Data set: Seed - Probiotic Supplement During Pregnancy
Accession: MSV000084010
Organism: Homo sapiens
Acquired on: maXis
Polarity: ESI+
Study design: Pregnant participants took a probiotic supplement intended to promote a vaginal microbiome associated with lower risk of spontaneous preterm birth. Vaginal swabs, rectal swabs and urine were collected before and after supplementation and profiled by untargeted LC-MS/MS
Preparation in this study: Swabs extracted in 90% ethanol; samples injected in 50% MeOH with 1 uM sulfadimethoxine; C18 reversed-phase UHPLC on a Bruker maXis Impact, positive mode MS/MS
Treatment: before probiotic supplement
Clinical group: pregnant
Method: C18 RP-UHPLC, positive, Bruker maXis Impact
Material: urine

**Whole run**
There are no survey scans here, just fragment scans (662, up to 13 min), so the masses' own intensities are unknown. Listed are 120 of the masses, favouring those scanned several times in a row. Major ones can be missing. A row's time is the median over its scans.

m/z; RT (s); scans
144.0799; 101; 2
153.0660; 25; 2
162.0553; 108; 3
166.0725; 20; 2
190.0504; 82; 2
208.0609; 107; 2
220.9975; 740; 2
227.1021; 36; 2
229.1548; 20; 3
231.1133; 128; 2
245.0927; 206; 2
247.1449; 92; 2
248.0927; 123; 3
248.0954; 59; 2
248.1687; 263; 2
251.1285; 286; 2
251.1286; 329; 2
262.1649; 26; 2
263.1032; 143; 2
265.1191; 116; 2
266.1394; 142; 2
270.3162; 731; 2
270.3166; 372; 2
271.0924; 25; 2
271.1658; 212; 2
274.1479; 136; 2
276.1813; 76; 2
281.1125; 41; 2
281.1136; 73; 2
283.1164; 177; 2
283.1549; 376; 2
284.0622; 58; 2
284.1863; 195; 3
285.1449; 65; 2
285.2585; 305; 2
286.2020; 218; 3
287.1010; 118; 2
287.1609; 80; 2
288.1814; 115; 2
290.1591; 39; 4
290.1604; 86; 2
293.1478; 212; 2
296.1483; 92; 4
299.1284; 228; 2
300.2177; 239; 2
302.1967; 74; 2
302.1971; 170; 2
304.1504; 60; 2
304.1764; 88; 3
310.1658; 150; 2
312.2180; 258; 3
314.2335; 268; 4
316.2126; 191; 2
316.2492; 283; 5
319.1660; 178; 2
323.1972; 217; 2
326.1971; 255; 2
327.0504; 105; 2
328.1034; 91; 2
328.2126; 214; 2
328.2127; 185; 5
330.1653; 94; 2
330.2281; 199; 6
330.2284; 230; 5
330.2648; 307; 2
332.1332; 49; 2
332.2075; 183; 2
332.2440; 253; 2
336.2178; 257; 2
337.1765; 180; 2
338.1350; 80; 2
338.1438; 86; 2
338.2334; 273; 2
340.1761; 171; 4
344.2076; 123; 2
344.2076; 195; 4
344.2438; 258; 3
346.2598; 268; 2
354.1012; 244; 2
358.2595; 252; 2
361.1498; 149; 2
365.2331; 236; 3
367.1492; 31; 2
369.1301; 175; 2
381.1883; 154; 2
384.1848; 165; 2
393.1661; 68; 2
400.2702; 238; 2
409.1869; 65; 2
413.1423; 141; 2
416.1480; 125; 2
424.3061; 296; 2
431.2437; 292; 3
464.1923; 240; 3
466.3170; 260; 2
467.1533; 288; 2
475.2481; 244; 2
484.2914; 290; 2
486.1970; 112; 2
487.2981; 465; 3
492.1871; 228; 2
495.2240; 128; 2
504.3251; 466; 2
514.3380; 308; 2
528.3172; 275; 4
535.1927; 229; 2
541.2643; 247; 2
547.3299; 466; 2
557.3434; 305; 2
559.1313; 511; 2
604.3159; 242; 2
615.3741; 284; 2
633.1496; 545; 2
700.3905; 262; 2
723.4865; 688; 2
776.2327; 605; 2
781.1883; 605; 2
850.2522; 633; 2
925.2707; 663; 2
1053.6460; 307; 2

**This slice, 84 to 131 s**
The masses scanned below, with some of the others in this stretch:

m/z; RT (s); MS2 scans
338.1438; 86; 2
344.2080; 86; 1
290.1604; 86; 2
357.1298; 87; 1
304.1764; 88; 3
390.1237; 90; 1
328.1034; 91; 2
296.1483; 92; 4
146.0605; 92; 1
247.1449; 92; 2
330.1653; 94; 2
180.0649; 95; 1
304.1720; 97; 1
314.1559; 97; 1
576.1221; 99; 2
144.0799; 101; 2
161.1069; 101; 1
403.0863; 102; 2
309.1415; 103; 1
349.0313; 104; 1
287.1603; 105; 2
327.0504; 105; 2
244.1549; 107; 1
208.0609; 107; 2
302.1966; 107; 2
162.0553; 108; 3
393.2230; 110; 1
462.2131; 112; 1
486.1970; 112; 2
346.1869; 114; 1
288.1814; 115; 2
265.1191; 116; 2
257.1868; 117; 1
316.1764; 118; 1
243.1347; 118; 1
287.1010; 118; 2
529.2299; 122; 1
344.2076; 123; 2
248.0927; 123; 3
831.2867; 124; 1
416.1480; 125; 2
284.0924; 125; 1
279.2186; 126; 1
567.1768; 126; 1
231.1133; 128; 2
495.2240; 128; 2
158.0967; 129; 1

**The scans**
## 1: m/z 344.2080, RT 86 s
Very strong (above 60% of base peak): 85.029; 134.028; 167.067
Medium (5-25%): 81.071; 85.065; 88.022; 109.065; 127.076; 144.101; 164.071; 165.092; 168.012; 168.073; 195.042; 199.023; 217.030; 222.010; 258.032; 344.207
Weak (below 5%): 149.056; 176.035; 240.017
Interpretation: acylcarnitine; CAR 10:2;O2; C17H29NO6; [M+H]+.
Peaks:
344.207: C17H30NO6+ precursor
176.035: C9H6NO3+
165.092: C10H13O2+ (loss of C7H17NO4)
164.071: C9H10NO2+
127.076: C7H11O2+
109.065: C7H9O+
85.065: C5H9O+
85.029: C4H5O2+

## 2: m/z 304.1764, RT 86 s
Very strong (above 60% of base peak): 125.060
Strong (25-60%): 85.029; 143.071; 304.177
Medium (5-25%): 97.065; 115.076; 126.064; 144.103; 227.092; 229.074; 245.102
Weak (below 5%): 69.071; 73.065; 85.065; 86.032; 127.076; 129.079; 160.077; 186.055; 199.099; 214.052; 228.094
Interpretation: Lipid: CAR 7:1;O2 (C14H25NO6, [M+H]+).
Peaks:
245.102: C11H17O6+ (loss of C3H9N)
227.092: C11H15O5+
144.103: C7H14NO2+ (loss of C7H12O4)
143.071: C7H11O3+ (loss of C7H15NO3)
125.060: C7H9O2+ (loss of C7H17NO4)
115.076: C6H11O2+ (loss of C8H15NO4)
97.065: C6H9O+
85.029: C4H5O2+
69.071: C5H9+

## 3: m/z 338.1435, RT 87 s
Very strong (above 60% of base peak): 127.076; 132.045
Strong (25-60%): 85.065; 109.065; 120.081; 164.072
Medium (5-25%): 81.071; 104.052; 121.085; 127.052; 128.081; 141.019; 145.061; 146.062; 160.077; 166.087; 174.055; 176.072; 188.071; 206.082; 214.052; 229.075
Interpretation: Tentative composition C13H24NO9+. This scan alone may not settle the call.
Peaks:
206.082: C11H12NO3+
188.071: C11H10NO2+
176.072: C10H10NO2+
174.055: C10H8NO2+
166.087: C9H12NO2+
164.072: C9H10NO2+
141.019: C6H5O4+
127.076: C7H11O2+
109.065: C7H9O+
85.065: C5H9O+
81.071: C6H9+

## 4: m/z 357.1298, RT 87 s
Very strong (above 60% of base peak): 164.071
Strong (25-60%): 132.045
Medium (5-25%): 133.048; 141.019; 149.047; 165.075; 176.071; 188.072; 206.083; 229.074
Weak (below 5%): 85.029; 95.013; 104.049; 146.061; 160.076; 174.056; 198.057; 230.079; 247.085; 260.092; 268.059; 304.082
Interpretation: Likely formula C15H17NO8 ([M+NH4]+, ion C15H21N2O8+).
Peaks:
304.082: C15H14NO6+ (loss of 2 H2O + NH3)
229.074: C13H11NO3+•
188.072: C11H10NO2+ (loss of C4H11NO6)
176.071: C10H10NO2+ (loss of C5H11NO6)
164.071: C9H10NO2+ (loss of C6H11NO6)
141.019: C6H5O4+
132.045: C8H6NO+
Ranked candidates for C15H17NO8 [M+NH4]+:
6-Hydroxy-5-methoxyindole glucuronide, COc1cc2cc[nH]c2cc1OC1OC(C(=O)O)C(O)C(O)C1O (10%)
5-Hydroxy-6-methoxyindole glucuronide, COc1cc2[nH]ccc2cc1OC1OC(C(=O)O)C(O)C(O)C1O (4%)
other (86%)

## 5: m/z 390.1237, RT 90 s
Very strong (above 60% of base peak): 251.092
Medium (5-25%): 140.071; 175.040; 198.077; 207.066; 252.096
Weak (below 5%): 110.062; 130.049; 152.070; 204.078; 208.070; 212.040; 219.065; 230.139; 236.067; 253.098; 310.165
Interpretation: Likely formula C16H24NO8S ([M]+, ion C16H24NO8S+). Class: Cinnamic acids and derivatives.
Peaks:
251.092: C13H15O5+ (loss of C3H9NO3S)
207.066: C11H11O4+ (loss of C5H13NO4S)
198.077: C9H12NO4+ (loss of C7H12O4S)
175.040: C10H7O3+
140.071: C7H10NO2+
Ranked candidates for C16H24NO8S [M]+:
COc1cc(C=CC(=O)OCC[N+](C)(C)C)cc(OC)c1OS(=O)(=O)O (in silico) (15%)
other (85%)

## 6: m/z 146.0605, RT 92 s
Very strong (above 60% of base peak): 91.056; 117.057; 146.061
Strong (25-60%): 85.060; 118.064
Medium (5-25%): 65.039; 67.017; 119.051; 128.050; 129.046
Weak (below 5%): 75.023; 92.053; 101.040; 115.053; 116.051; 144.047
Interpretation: Ion formula C9H8NO+; adduct and structure open. This scan alone may not settle the call.

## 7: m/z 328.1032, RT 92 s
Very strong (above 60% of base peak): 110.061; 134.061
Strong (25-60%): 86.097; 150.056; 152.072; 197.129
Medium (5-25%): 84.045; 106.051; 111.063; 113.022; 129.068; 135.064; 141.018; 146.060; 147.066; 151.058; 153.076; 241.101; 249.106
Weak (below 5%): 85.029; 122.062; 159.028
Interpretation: Likely formula C14H17NO8 ([M+H]+, ion C14H18NO8+). Class: Organooxygen compounds.
Peaks:
152.072: C8H10NO2+ (loss of C6H8O6)
150.056: C8H8NO2+ (loss of C6H10O6)
147.066: C6H11O4+ (loss of C8H7NO4)
146.060: C9H8NO+ (loss of C5H10O7)
141.018: C6H5O4+ (loss of C8H13NO4)
134.061: C8H8NO+ (loss of C6H10O7)
110.061: C6H8NO+
106.051: C3H8NO3+
86.097: C5H12N+
84.045: C4H6NO+
Ranked candidates for C14H17NO8 [M+H]+:
CC(=O)Nc1ccccc1OC1OC(C(=O)O)C(O)C(O)C1O (28%)
Acetaminophen glucuronide, CC(=O)Nc1ccc(OC2OC(C(=O)O)C(O)C(O)C2O)cc1 (22%)
other (50%)

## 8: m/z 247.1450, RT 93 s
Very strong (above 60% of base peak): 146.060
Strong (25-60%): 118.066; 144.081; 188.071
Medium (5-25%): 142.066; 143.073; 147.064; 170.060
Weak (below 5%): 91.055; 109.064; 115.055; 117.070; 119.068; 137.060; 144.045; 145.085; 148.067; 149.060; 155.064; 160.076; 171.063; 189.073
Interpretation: Ion formula C14H19N2O2+; adduct and structure open. Class: Carboxylic acids and derivatives.
Peaks:
188.071: C11H10NO2+ (loss of C3H9N)
170.060: C11H8NO+
146.060: C9H8NO+ (loss of C5H11NO)
144.081: C10H10N+ (loss of C4H9NO2)
143.073: C10H9N+•
142.066: C10H8N+ (loss of C4H11NO2)
118.066: C8H8N+ (loss of C6H11NO2)

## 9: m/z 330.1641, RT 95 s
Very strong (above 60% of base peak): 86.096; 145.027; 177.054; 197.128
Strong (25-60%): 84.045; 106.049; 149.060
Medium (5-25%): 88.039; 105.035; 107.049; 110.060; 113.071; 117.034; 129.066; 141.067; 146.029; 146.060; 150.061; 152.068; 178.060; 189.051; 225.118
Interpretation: Low-mass fragments fit 113.071 C5H9N2O+, 88.039 C3H6NO2+, 86.096 C5H12N+, 84.045 C4H6NO+. No confident formula. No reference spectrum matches.

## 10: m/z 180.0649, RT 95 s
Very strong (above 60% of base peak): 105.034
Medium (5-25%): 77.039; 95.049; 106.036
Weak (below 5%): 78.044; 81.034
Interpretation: Ion formula C9H10NO3+; adduct and structure open. Class: Benzene and substituted derivatives.
Peaks:
105.034: C7H5O+ (loss of C2H5NO2)
95.049: C6H7O+ (loss of C3H3NO2)
77.039: C6H5+ (loss of C3H5NO3)

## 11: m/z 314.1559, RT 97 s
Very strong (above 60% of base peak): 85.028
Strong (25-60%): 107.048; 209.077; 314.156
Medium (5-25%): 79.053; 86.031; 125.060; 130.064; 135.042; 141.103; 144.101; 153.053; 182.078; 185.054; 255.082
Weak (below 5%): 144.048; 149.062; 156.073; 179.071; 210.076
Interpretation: Tentative formulas, best first: C10H24N3O8+, score 0.12. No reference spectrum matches.

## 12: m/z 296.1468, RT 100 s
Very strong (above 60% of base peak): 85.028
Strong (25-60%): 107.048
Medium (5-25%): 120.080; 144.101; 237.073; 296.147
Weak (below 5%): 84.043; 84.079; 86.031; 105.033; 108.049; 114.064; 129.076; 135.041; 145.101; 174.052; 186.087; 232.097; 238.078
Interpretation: Losses from the precursor: C3H9N to 237.073. Low-mass fragments fit 85.028 C4H5O2+. No confident formula. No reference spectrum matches.

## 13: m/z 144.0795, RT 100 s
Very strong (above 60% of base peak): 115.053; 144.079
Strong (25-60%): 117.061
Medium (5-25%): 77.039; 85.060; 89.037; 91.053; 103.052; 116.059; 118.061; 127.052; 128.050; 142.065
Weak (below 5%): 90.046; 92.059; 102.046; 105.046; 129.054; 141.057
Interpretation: Losses from the precursor: NH3 to 127.052. Low-mass fragments fit 77.039 C6H5+. No confident formula. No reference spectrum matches.

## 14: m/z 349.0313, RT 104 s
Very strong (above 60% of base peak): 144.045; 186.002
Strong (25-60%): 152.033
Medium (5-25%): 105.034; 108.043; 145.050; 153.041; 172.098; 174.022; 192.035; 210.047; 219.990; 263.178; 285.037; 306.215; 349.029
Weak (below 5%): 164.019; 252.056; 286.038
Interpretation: Likely formula C10H18N2O4S3 ([M+Na]+, ion C10H18N2NaO4S3+). Class: Carboxylic acids and derivatives.
Peaks:
349.029: C10H18N2NaO4S3+ precursor
252.056: C9H18NOS3+ (loss of CNNaO3)
219.990: C5H11NNaOS3+ (loss of C5H7NO3)
174.022: C6H8NO3S+ (loss of C4H10NNaOS2)
172.098: C8H14NO3+ (loss of C2H4NNaOS3)
153.041: C5H13OS2+ (loss of C5H5N2NaO3S)
152.033: C5H7NNaO3+ (loss of C5H11NOS3)
108.043: C4H7NNaO+
105.034: C7H5O+
Ranked candidates for C10H18N2O4S3 [M+Na]+:
CC(=O)NC(CSC(S)=NCCC[S+](C)[O-])C(=O)O (48%)
other (52%)

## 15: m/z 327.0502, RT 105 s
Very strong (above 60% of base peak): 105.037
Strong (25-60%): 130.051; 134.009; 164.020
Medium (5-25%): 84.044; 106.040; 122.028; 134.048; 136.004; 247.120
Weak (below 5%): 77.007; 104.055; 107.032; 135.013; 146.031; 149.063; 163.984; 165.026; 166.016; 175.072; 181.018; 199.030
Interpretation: Comes out with scan 14, and together they fit one molecule, C10H18N2O4S3, as [M+Na]+ there and [M+H]+ here. Tentatively CC(=O)NC(CSC(S)=NCCC[S+](C)[O-])C(=O)O (C10H18N2O4S3, [M+H]+).
Peaks:
164.020: C5H10NOS2+ (loss of C5H9NO3S)
134.009: C4H8NS2+ (loss of C6H11NO4S)
130.051: C5H8NO3+ (loss of C5H11NOS3)
122.028: C3H8NO2S+
105.037: C4H9OS+
84.044: C4H6NO+
77.007: C2H5OS+
Ranked candidates for C10H18N2O4S3 [M+H]+:
CC(=O)NC(CSC(S)=NCCC[S+](C)[O-])C(=O)O (61%)
other (39%)

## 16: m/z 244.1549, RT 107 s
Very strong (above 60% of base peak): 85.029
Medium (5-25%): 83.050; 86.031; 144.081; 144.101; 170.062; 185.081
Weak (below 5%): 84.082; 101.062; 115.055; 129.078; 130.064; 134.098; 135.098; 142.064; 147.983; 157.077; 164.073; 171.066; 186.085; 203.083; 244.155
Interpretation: acylcarnitine; CAR 5:1; C12H21NO4; [M+H]+.
Peaks:
244.155: C12H22NO4+ precursor
185.081: C9H13O4+ (loss of C3H9N)
144.101: C7H14NO2+ (loss of C5H8O2)
144.081: C10H10N+
85.029: C4H5O2+ (loss of C8H17NO2)
83.050: C5H7O+ (loss of C7H15NO3)

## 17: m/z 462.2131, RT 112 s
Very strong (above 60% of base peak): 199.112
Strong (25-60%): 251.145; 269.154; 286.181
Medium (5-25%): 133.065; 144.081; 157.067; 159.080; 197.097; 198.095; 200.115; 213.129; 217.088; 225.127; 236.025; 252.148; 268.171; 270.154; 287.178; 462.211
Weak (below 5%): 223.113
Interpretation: Losses from the precursor: C6H8O6 to 286.181. Low-mass fragments fit 144.081 C10H10N+. No confident formula. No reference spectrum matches.

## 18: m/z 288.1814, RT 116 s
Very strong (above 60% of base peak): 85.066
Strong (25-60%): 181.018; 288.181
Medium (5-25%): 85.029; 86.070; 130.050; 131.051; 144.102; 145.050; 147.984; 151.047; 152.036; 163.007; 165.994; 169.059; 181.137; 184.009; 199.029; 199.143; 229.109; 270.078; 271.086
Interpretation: Likely formula C14H25NO5 ([M+H]+, ion C14H26NO5+). This scan alone may not settle the call.
Peaks:
288.181: C14H26NO5+ precursor
229.109: C11H17O5+ (loss of C3H9N)
145.050: C6H9O4+ (loss of C8H17NO)
144.102: C7H14NO2+ (loss of C7H12O3)
130.050: C5H8NO3+ (loss of C9H18O2)
85.066: C5H9O+
85.029: C4H5O2+
Ranked candidates for C14H25NO5 [M+H]+:
C[N+](C)(C)CC(CC(=O)[O-])OC(=O)CC1CCCCO1 (in silico) (8%)
other (92%)

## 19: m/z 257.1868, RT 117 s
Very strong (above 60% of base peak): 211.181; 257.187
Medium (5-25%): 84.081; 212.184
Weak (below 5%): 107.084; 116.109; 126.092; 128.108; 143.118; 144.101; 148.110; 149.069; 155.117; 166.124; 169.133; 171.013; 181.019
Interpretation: Likely formula C13H24N2O3 ([M+H]+, ion C13H25N2O3+). Class: Carboxylic acids and derivatives.
Peaks:
257.187: C13H25N2O3+ precursor
211.181: C12H23N2O+ (loss of CH2O2)
84.081: C5H10N+ (loss of C8H15NO3)

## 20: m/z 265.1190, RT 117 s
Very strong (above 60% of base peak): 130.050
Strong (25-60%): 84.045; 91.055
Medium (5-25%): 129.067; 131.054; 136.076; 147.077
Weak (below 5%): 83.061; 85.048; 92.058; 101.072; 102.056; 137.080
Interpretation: Neutral formula C13H16N2O4 ([M+H]+); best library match Phenylacetylglutamine, SMILES C(=O)(O)C(CCC(N)=O)NC(=O)Cc1ccccc1. Class: Organic acids and derivatives > Carboxylic acids and derivatives.
Peaks:
147.077: C5H11N2O3+ (piece *NC(CCC(N)=O)C(=O)O)
136.076: C8H10NO+ (piece *NC(=O)Cc1ccccc1)
130.050: C5H8NO3+ (piece *C(CCC(N)=O)C(=O)O)
129.067: C5H9N2O2+ (loss of C8H8O2)
102.056: C4H8NO2+ (loss of C9H9NO2)
101.072: C4H9N2O+ (loss of C9H8O3)
91.055: C7H7+ benzyl/tropylium
84.045: C4H6NO+ (loss of C9H11NO3)
83.061: C4H7N2+ (loss of C9H10O4)

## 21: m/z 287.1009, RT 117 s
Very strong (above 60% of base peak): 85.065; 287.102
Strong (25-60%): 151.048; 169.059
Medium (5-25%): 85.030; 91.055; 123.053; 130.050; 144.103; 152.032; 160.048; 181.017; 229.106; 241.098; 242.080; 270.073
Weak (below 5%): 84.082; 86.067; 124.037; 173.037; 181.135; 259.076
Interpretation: Comes out with scan 20, and together they fit one molecule, C13H16N2O4, as [M+H]+ there and [M+Na]+ here. Likely Phenylacetylglutamine, NC(=O)CCC(NC(=O)Cc1ccccc1)C(=O)O (C13H16N2O4, [M+Na]+). Class: Carboxylic acids and derivatives.
Peaks:
287.102: C13H16N2NaO4+ precursor
242.080: C12H13NNaO3+ (loss of CH3NO)
169.059: C5H10N2NaO3+ (loss of C8H6O)
152.032: C5H7NNaO3+ (loss of C8H9NO)
151.048: C5H8N2NaO2+ (loss of C8H8O2)
144.103: C7H14NO2+ (loss of C6H2NNaO2)
130.050: C5H8NO3+ (piece *C(CCC(N)=O)C(=O)O)
124.037: C4H7NNaO2+ (loss of C9H9NO2)
123.053: C4H8N2NaO+ (loss of C9H8O3)
91.055: C7H7+ benzyl/tropylium
85.065: C5H9O+
84.082: C5H10N+
Ranked candidates for C13H16N2O4 [M+Na]+:
Phenylacetylglutamine, NC(=O)CCC(NC(=O)Cc1ccccc1)C(=O)O (83%)
other (17%)

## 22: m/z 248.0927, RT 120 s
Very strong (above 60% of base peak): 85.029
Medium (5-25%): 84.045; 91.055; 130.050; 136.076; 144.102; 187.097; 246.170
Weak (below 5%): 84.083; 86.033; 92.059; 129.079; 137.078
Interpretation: Likely formula C13H13NO4 ([M+H]+, ion C13H14NO4+).
Peaks:
136.076: C8H10NO+ (loss of C5H4O3)
130.050: C5H8NO3+ (loss of C8H6O)
91.055: C7H7+ (loss of C6H7NO4)
85.029: C4H5O2+ (loss of C9H9NO2)
84.045: C4H6NO+ (loss of C9H8O3)

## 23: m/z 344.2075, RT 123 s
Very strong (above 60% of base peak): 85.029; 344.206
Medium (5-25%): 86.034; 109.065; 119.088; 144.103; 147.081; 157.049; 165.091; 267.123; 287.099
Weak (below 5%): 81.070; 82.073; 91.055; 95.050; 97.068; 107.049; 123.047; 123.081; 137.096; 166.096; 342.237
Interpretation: Level 3: CAR 10:2;O2 | C17H29NO6 | [M+H]+.
Peaks:
344.206: C17H30NO6+ precursor
267.123: C14H19O5+
165.091: C10H13O2+ (loss of C7H17NO4)
157.049: C7H9O4+ (loss of C10H21NO2)
147.081: C10H11O+
144.103: C7H14NO2+
137.096: C9H13O+
109.065: C7H9O+
107.049: C7H7O+
85.029: C4H5O2+

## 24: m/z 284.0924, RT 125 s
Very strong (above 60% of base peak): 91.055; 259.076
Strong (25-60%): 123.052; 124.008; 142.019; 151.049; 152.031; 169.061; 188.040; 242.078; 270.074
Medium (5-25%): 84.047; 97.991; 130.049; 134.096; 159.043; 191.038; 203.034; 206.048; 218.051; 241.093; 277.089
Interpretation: Low-mass fragments fit 91.055 C7H7+. No confident formula. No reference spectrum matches.

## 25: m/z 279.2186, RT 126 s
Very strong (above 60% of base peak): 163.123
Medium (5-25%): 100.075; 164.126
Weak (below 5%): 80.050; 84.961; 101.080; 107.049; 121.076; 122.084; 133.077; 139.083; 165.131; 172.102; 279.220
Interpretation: Tentative composition C15H27N4O+.
Peaks:
279.220: C15H27N4O+ precursor
163.123: C10H15N2+ (loss of C5H12N2O)
121.076: C7H9N2+ (loss of C8H18N2O)
100.075: C5H10NO+ (loss of C10H17N3)

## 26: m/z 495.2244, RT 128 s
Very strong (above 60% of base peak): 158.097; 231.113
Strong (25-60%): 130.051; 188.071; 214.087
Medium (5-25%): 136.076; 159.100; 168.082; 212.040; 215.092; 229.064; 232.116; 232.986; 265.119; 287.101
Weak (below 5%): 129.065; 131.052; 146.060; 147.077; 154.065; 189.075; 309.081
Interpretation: Low-mass fragments fit 158.097 C11H12N+, 136.076 C8H10NO+, 130.051 C5H8NO3+. No confident formula. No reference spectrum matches.

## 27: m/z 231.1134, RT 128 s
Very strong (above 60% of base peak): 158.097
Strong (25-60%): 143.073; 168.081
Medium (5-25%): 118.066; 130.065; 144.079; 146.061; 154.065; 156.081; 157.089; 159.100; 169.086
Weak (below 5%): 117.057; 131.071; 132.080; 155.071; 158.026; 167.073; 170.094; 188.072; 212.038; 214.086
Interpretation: Level 2: Tetrahydroharman-3-carboxylic acid | C13H14N2O2 | [M+H]+ | C1c2c([nH]c3ccccc23)C(C)NC1C(=O)O. (Harmala alkaloids).
Peaks:
168.081: C12H10N+ (loss of CH5NO2)
158.097: C11H12N+ (loss of C2H3NO2)
156.081: C11H10N+ (loss of C2H5NO2)
154.065: C11H8N+ (loss of C2H7NO2)
146.061: C9H8NO+ (loss of C4H7NO)
143.073: C10H9N+•
130.065: C9H8N+ indolylmethyl (quinolinium)
118.066: C8H8N+ (loss of C5H7NO2)

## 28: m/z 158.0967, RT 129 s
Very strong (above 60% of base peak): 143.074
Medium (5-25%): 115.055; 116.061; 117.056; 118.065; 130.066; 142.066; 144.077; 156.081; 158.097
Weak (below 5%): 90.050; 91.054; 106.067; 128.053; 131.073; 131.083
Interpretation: Ion formula C11H12N+; adduct and structure open. Possibly formed in the source.
Peaks:
158.097: C11H12N+ precursor
143.074: C10H9N+•
142.066: C10H8N+ (loss of CH4)
130.066: C9H8N+ (loss of C2H4)
118.065: C8H8N+ (loss of C3H4)
115.055: C9H7+ (loss of C2H5N)

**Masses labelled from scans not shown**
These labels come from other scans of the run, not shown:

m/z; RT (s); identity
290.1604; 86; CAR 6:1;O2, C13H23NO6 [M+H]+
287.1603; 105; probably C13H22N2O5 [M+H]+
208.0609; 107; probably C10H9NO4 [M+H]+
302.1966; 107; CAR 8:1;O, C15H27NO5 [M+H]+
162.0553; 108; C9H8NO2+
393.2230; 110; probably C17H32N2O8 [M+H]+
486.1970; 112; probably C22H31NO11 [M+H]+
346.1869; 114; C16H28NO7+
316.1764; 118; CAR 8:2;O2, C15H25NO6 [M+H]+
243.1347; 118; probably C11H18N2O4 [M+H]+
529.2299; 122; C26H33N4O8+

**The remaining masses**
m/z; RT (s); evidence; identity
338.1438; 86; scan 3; tentatively C13H24NO9+
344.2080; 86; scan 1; CAR 10:2;O2, C17H29NO6 [M+H]+
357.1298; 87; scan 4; probably C15H17NO8 [M+NH4]+
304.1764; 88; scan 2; CAR 7:1;O2, C14H25NO6 [M+H]+
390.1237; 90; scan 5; probably C16H24NO8S [M]+
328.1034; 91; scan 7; probably C14H17NO8 [M+H]+
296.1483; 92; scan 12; unknown
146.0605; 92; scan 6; probably C9H8NO+
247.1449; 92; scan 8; C14H19N2O2+
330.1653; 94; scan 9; unknown
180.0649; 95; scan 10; C9H10NO3+
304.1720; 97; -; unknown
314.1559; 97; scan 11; unknown
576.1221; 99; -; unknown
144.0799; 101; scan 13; unknown
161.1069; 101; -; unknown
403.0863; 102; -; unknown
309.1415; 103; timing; probably [M+Na]+ of the molecule that gives 287.1603 (C13H22N2O5)
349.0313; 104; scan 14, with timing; probably [M+Na]+ of the molecule that gives 327.0504 (tentatively CC(=O)NC(CSC(S)=NCCC[S+](C)[O-])C(=O)O)
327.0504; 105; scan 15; tentatively CC(=O)NC(CSC(S)=NCCC[S+](C)[O-])C(=O)O, C10H18N2O4S3 [M+H]+
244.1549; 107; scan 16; CAR 5:1, C12H21NO4 [M+H]+
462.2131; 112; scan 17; unknown
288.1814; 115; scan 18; probably C14H25NO5 [M+H]+
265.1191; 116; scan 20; putatively Phenylacetylglutamine, C13H16N2O4 [M+H]+
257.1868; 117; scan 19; probably C13H24N2O3 [M+H]+
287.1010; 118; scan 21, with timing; probably [M+Na]+ of the molecule that gives 265.1191 (putatively Phenylacetylglutamine)
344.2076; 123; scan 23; CAR 10:2;O2, C17H29NO6 [M+H]+
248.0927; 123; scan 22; probably C13H13NO4 [M+H]+
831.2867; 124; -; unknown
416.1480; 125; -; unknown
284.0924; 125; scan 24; unknown
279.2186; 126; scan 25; tentatively C15H27N4O+
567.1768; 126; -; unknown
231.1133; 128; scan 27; putatively Tetrahydroharman-3-carboxylic acid, C13H14N2O2 [M+H]+
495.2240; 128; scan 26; unknown
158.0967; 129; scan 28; C11H12N+

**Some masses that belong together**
- At 105 s, 2 masses probably come from one molecule, C13H22N2O5: 287.1603 [M+H]+ and 309.1415 [M+Na]+.
- At 105 s, 2 masses probably come from one molecule, tentatively CC(=O)NC(CSC(S)=NCCC[S+](C)[O-])C(=O)O (C10H18N2O4S3): 327.0504 [M+H]+ and 349.0313 [M+Na]+.
- At 116 s, 2 masses probably come from one molecule, putatively Phenylacetylglutamine (C13H16N2O4): 265.1191 [M+H]+ and 287.1010 [M+Na]+.